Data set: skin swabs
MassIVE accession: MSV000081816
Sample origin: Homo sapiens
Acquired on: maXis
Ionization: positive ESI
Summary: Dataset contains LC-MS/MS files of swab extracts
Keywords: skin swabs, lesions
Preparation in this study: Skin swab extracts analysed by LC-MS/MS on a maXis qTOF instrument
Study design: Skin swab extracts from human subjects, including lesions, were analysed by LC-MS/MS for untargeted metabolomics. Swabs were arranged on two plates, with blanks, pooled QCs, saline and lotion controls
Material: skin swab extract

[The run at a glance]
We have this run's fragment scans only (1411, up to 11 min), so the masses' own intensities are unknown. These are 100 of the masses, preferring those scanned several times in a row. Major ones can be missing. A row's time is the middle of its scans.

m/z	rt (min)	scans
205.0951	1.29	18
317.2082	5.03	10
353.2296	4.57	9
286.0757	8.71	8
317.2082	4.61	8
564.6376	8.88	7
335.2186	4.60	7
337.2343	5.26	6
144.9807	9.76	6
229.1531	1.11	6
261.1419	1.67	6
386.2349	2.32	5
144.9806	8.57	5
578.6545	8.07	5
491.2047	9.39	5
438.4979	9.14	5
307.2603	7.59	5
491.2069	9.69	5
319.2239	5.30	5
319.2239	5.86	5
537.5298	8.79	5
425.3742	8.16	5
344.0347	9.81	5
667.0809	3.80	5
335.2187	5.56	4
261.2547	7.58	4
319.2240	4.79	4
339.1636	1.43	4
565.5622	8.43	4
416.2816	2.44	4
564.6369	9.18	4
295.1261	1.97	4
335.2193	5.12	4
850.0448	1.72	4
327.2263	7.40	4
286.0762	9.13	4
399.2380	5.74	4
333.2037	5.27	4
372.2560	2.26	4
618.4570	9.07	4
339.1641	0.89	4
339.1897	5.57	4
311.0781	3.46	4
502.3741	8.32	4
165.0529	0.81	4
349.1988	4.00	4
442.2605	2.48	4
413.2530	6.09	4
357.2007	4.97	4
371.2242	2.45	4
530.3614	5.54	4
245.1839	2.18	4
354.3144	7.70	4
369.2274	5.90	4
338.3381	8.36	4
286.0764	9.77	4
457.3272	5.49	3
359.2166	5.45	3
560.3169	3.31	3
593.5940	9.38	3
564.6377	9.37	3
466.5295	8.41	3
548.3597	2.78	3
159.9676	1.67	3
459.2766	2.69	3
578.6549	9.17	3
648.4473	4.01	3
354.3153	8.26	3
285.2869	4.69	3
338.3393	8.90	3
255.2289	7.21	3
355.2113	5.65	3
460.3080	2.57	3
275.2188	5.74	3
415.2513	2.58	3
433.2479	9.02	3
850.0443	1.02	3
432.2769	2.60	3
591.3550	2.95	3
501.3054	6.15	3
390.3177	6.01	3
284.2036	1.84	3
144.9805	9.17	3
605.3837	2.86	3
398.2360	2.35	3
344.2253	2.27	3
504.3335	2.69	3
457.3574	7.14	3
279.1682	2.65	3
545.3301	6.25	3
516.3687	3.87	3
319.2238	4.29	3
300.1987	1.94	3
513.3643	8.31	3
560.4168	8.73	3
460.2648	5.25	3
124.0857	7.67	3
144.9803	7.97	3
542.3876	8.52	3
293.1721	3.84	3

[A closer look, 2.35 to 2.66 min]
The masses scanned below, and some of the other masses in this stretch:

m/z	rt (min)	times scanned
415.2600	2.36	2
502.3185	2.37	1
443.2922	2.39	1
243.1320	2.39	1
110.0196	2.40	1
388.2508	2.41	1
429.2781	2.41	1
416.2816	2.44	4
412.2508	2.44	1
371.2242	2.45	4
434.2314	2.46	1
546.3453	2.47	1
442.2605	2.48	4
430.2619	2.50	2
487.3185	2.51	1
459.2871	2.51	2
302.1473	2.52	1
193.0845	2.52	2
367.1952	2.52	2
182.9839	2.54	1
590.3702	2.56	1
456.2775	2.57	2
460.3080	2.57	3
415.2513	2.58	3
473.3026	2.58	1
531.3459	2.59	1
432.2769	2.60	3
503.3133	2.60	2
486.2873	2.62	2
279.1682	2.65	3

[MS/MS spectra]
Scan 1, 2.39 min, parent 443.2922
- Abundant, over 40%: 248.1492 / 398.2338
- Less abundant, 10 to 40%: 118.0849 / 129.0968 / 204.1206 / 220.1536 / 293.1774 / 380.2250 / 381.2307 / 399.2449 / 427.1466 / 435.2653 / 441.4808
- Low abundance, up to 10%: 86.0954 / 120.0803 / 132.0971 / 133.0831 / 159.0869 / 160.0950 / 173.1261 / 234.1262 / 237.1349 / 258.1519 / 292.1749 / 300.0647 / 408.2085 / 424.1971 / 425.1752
Precursor loses C2H7N to 398.2338. Low-mass fragments fit 118.0849 C5H12NO2+, 86.0954 C5H12N+.

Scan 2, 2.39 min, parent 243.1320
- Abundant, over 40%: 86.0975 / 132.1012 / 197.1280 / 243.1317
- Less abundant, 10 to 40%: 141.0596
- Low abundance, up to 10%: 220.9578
C11H19N2O4+; most likely C11H18N2O4 as [M+H]+. No structure assigned. Confidence 0.92. Class: Carboxylic acids and derivatives.
Structure candidates for C11H18N2O4 [M+H]+, most likely first: Pyroglutamylleucine, CC(C)CC(NC(=O)C1CCC(=O)N1)C(=O)O 0.44; PyroglutamylIsoleucine, CCC(C)C(NC(=O)C1CCC(=O)N1)C(=O)O 0.12; 2-[(5-oxopyrrolidine-2-carbonyl)amino]hexanoic acid, CCCCC(NC(=O)C1CCC(=O)N1)C(=O)O 0.09; other 0.35
Peak assignments: 86.0975: C5H12N+ loss of C6H7NO4; 132.1012: C6H14NO2+ loss of C5H5NO2; 197.1280: C10H17N2O2+ loss of CH2O2; 243.1317: C11H19N2O4+ precursor

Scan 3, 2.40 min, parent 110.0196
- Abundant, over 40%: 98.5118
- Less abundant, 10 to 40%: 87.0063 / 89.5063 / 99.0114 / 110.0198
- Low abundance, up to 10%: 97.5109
Likely inorganic or metal-containing ion. This scan alone may not settle the call. Confidence 0.90.

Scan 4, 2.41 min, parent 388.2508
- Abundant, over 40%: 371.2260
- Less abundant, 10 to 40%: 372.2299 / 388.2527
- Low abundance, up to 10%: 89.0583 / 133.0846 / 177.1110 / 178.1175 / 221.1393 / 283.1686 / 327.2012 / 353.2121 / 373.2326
[M+NH4]+ of C16H34O9, probably Octaethylene glycol, OCCOCCOCCOCCOCCOCCOCCOCCO. This scan alone may not settle the call. Confidence 0.74.
Structure candidates for C16H34O9 [M+NH4]+, most likely first: Octaethylene glycol, OCCOCCOCCOCCOCCOCCOCCOCCO 0.74; other 0.26
Peak assignments: 89.0583: C4H9O2+; 133.0846: C6H13O3+; 177.1110: C8H17O4+; 371.2260: C16H35O9+ loss of NH3; 388.2527: C16H38NO9+ precursor

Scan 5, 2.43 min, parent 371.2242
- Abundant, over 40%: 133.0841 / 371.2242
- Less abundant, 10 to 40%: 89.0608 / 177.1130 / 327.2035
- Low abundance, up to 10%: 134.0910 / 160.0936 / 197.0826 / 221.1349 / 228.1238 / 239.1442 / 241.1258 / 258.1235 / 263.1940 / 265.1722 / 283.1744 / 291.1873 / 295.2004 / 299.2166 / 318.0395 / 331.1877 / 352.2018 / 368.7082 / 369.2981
Comes out with scan 4, and together they fit one molecule, C16H34O9, as [M+NH4]+ there and [M+H]+ here. The ion is then C16H35O9+.
Peak assignments: 89.0608: C4H9O2+; 133.0841: C6H13O3+; 177.1130: C8H17O4+ loss of C8H18O5; 197.0826: C10H13O4+; 241.1258: C9H21O7+ loss of C7H14O2; 283.1744: C12H27O7+ loss of C4H8O2; 327.2035: C14H31O8+ loss of C2H4O; 371.2242: C16H35O9+ precursor

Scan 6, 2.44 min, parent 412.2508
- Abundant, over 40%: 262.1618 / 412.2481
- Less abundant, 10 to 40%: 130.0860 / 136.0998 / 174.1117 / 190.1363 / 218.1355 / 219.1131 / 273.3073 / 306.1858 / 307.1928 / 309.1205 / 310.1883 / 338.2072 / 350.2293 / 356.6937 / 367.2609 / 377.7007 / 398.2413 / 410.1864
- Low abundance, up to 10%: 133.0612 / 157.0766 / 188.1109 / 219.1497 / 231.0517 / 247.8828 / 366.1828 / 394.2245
Tentative composition C18H38NO9+. This ion alone may not settle the call. Confidence 0.55.
Peak assignments: 130.0860: C6H12NO2+; 174.1117: C8H16NO3+; 262.1618: C12H24NO5+ loss of C6H14O4; 310.1883: C13H28NO7+ loss of C5H10O2; 398.2413: C17H36NO9+ loss of CH2

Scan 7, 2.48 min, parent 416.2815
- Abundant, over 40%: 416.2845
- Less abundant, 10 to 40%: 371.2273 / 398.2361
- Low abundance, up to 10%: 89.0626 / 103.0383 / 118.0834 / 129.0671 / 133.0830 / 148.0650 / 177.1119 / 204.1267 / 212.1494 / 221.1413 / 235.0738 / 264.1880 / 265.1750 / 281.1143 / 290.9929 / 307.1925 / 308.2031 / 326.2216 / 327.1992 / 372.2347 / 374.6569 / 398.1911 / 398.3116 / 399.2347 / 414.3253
Low-mass fragments fit 103.0383 C4H7O3+.

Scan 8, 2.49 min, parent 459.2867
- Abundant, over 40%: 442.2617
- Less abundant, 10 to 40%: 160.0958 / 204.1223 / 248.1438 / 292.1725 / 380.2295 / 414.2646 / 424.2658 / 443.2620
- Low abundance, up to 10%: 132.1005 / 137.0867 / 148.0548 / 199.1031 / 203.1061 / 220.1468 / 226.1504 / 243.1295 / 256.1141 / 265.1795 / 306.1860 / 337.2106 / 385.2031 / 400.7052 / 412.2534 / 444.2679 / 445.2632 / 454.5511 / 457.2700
Candidate ion formulas, none certain: C23H43N2O5S+ 0.55. Under C23H43N2O5S+: fragments: 443.2620 C22H39N2O5S+, 442.2617 C23H40NO5S+, 414.2646 C22H40NO4S+, 412.2534 C22H38NO4S+, 385.2031 C20H33O5S+, 337.2106 C18H29N2O4+, 265.1795 C16H25O3+, 204.1223 C9H18NO4+, 203.1061 C13H15O2+, 160.0958 C7H14NO3+, 132.1005 C6H14NO2+. Precursor loses NH3 to 442.2617, CH3NO to 414.2646.

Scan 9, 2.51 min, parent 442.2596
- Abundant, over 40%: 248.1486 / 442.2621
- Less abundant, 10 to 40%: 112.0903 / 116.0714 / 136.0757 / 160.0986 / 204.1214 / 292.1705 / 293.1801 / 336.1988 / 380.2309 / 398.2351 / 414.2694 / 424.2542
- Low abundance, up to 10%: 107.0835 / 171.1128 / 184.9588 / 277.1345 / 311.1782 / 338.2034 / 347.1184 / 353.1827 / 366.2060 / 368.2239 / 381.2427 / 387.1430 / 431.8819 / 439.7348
Tentative composition C19H40NO10+. This scan alone may not settle the call. Confidence 0.72.
Structure candidates for C19H39NO10 [M+H]+, most likely first: O=CN(CCOCCOCCOCCO)CCOCCOCCOCCOCCO (in silico) 0.12; other 0.88
Peak assignments: 107.0835: C8H11+; 116.0714: C5H10NO2+; 136.0757: C8H10NO+; 204.1214: C9H18NO4+; 248.1486: C11H22NO5+ loss of C8H18O5; 336.1988: C15H30NO7+ loss of C4H10O3; 368.2239: C16H34NO8+ loss of C3H6O2; 380.2309: C17H34NO8+ loss of C2H6O2; 398.2351: C17H36NO9+ loss of C2H4O; 414.2694: C18H40NO9+ loss of CO; 424.2542: C19H38NO9+ loss of H2O; 442.2621: C19H40NO10+ precursor

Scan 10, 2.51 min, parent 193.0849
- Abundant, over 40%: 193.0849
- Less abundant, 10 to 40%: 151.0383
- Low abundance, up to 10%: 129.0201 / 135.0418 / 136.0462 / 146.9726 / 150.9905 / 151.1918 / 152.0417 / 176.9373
Tentative composition C11H13O3+. This scan alone may not settle the call.

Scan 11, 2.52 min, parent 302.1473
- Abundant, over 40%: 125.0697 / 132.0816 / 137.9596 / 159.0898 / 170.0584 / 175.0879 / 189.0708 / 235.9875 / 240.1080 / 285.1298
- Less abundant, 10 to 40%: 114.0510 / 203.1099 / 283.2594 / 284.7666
Tentatively trp-pro, NC(Cc1c[nH]c2ccccc12)C(=O)N1CCCC1C(=O)O or a related isomer (C16H19N3O3, [M+H]+). Confidence 0.56.
Peak assignments: 125.0697: C6H9N2O+ loss of C10H11NO2; 132.0816: C9H10N+ loss of C7H10N2O3; 159.0898: C10H11N2+ loss of C6H9NO3; 170.0584: C11H8NO+ loss of C5H12N2O2; 175.0879: C10H11N2O+ loss of C6H9NO2; 189.0708: C15H9+

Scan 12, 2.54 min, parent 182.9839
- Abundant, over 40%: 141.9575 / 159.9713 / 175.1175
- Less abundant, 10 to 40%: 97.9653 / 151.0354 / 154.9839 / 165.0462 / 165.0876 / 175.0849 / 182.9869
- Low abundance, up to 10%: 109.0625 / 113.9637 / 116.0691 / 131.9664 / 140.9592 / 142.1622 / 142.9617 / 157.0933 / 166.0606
Likely inorganic or metal-containing ion. This scan alone may not settle the call. Confidence 0.59.

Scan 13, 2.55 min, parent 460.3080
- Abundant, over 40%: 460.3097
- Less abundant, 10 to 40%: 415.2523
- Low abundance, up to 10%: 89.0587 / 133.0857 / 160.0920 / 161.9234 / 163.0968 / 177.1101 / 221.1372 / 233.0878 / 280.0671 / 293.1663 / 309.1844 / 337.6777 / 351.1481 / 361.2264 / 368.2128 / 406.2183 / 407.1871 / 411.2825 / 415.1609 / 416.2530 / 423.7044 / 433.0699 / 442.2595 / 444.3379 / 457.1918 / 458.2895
Precursor loses C2H7N to 415.2523. Low-mass fragments fit 89.0587 C4H9O2+.

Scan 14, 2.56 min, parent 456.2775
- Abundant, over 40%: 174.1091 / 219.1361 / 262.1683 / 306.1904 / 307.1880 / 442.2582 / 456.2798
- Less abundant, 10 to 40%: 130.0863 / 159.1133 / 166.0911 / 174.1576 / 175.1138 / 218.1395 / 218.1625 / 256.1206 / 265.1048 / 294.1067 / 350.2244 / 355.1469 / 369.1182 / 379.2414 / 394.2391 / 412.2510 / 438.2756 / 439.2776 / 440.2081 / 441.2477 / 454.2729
Tentative composition C20H42NO10+. This ion alone may not settle the call.

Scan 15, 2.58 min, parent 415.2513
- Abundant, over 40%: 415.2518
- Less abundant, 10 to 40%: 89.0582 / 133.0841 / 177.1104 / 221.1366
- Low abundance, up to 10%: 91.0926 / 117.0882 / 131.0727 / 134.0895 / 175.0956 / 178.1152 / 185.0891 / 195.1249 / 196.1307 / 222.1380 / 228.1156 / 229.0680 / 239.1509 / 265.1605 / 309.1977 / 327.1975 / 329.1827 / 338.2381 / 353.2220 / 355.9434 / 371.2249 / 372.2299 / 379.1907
[M+H]+ of C18H38O10, probably Nonaethylene glycol, OCCOCCOCCOCCOCCOCCOCCOCCOCCO. Confidence 0.82. Class: Organooxygen compounds.
Structure candidates for C18H38O10 [M+H]+, most likely first: Nonaethylene glycol, OCCOCCOCCOCCOCCOCCOCCOCCOCCO 0.82; other 0.18
Peak assignments: 89.0582: C4H9O2+; 133.0841: C6H13O3+; 175.0956: C8H15O4+; 177.1104: C8H17O4+; 221.1366: C10H21O5+ loss of C8H18O5; 239.1509: C10H23O6+ loss of C8H16O4; 327.1975: C14H31O8+ loss of C4H8O2; 329.1827: C13H29O9+ loss of C5H10O; 371.2249: C16H35O9+ loss of C2H4O; 415.2518: C18H39O10+ precursor

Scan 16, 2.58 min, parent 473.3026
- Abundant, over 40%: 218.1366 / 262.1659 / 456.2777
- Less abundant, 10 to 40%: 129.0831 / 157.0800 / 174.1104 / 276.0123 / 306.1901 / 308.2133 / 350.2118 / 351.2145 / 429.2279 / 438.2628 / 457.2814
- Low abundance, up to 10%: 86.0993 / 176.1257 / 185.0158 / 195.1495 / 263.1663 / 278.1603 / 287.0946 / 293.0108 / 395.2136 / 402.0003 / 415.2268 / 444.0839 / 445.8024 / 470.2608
Precursor loses NH3 to 456.2777, H2O + NH3 to 438.2628.

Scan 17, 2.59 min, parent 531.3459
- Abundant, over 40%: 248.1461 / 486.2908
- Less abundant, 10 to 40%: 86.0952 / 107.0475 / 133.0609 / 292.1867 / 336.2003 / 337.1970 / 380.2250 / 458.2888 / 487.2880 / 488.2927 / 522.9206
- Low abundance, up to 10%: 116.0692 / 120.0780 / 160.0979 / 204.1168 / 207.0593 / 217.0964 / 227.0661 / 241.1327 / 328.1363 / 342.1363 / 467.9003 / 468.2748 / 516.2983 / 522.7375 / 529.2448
Precursor loses C2H7N to 486.2908. Low-mass fragments fit 116.0692 C5H10NO2+, 86.0952 C5H12N+.

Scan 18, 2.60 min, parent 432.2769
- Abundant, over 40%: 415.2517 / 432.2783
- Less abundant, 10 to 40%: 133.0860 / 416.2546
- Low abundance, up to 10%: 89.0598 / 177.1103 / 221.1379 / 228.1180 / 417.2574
Comes out with scan 15, and the two masses fit one molecule, C18H38O10, as [M+H]+ there and [M+NH4]+ here. Tentatively Nonaethylene glycol, OCCOCCOCCOCCOCCOCCOCCOCCOCCO (C18H38O10, [M+NH4]+). Confidence 0.65.
Structure candidates for C18H38O10 [M+NH4]+, most likely first: Nonaethylene glycol, OCCOCCOCCOCCOCCOCCOCCOCCOCCO 0.65; other 0.35
Peak assignments: 133.0860: C6H13O3+; 177.1103: C8H17O4+; 415.2517: C18H39O10+ loss of NH3; 432.2783: C18H42NO10+ precursor

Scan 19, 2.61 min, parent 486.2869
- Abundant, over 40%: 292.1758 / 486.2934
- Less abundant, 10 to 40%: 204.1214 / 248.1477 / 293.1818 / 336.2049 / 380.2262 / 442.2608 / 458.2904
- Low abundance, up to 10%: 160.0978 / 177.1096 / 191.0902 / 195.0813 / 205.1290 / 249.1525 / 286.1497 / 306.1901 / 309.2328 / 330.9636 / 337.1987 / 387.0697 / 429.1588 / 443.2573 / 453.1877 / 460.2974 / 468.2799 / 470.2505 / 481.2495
Candidate ion formulas, none certain: C25H44NO6S+ 0.55; C21H44NO11+ 0.33; C21H45NO9P+ 0.11. Top candidate: [M+H]+ of C25H43NO6S. Under C25H44NO6S+: assigned ions: 468.2799 C25H42NO5S+, 458.2904 C24H44NO5S+, 442.2608 C23H40NO5S+, 380.2262 C21H34NO3S+, 286.1497 C14H24NO3S+, 204.1214 C9H18NO4+, 160.0978 C7H14NO3+. Precursor loses H2O to 468.2799, CO to 458.2904.

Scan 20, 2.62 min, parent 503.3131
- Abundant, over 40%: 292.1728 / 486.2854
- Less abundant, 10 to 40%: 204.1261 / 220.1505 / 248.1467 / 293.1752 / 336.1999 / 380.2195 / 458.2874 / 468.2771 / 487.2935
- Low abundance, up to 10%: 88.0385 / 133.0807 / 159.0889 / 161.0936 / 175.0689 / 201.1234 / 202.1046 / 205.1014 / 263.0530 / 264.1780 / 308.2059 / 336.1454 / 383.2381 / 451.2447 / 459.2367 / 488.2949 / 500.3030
Candidate ion formulas, none certain: C28H43N2O6+ 0.37. Precursor loses NH3 to 486.2854, H2O + NH3 to 468.2771, CH3NO to 458.2874. Low-mass fragments fit 88.0385 C3H6NO2+.

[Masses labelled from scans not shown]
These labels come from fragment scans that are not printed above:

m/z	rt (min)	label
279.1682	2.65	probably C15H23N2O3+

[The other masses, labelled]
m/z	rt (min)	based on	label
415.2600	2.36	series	probably a PEG-type polymer or detergent, one of a series 44.026 Da apart in neutral mass
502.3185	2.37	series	probably a PEG-type polymer or detergent, one of a series 44.026 Da apart in neutral mass
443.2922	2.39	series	probably a PEG-type polymer or detergent, one of a series 44.026 Da apart in neutral mass
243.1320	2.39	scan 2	probably C11H18N2O4 [M+H]+
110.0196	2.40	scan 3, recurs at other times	probably an inorganic or metal-containing ion (perhaps background, or a peak's tail)
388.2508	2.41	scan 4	likely Octaethylene glycol, C16H34O9 [M+NH4]+, usually a lab contaminant
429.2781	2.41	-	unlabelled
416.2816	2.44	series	probably a PEG-type polymer or detergent, one of a series 44.026 Da apart in neutral mass
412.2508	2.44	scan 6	tentatively C18H38NO9+, in a PEG-type series, so probably a contaminant
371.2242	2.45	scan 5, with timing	probably [M+H]+ of the molecule that gives 388.2508 (likely Octaethylene glycol), usually a lab contaminant
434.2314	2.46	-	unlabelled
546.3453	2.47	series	probably a PEG-type polymer or detergent, one of a series 44.026 Da apart in neutral mass
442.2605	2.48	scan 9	tentatively C19H40NO10+, in a PEG-type series, so probably a contaminant
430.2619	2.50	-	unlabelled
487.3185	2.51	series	probably a PEG-type polymer or detergent, one of a series 44.026 Da apart in neutral mass
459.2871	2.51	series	probably a PEG-type polymer or detergent, one of a series 44.026 Da apart in neutral mass
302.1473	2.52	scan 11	tentatively trp-pro or an isomer, C16H19N3O3 [M+H]+
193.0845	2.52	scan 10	tentatively C11H13O3+
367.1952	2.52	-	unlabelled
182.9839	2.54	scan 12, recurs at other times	probably an inorganic or metal-containing ion (perhaps background, or a peak's tail)
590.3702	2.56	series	probably a PEG-type polymer or detergent, one of a series 44.026 Da apart in neutral mass
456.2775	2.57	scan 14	tentatively C20H42NO10+, in a PEG-type series, so probably a contaminant
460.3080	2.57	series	probably a PEG-type polymer or detergent, one of a series 44.026 Da apart in neutral mass
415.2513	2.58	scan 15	likely Nonaethylene glycol, C18H38O10 [M+H]+, usually a lab contaminant
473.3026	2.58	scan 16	unlabelled
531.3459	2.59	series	probably a PEG-type polymer or detergent, one of a series 44.026 Da apart in neutral mass
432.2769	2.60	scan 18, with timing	probably [M+NH4]+ of the molecule that gives 415.2513 (likely Nonaethylene glycol), usually a lab contaminant
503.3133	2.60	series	probably a PEG-type polymer or detergent, one of a series 44.026 Da apart in neutral mass
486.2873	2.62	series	probably a PEG-type polymer or detergent, one of a series 44.026 Da apart in neutral mass

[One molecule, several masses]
- At 2.41 min, 2 masses probably come from one molecule, likely Octaethylene glycol (C16H34O9), usually a lab contaminant: 388.2508 [M+NH4]+ and 371.2242 [M+H]+.
- At 2.58 min, 2 masses probably come from one molecule, likely Nonaethylene glycol (C18H38O10), usually a lab contaminant: 415.2513 [M+H]+ and 432.2769 [M+NH4]+.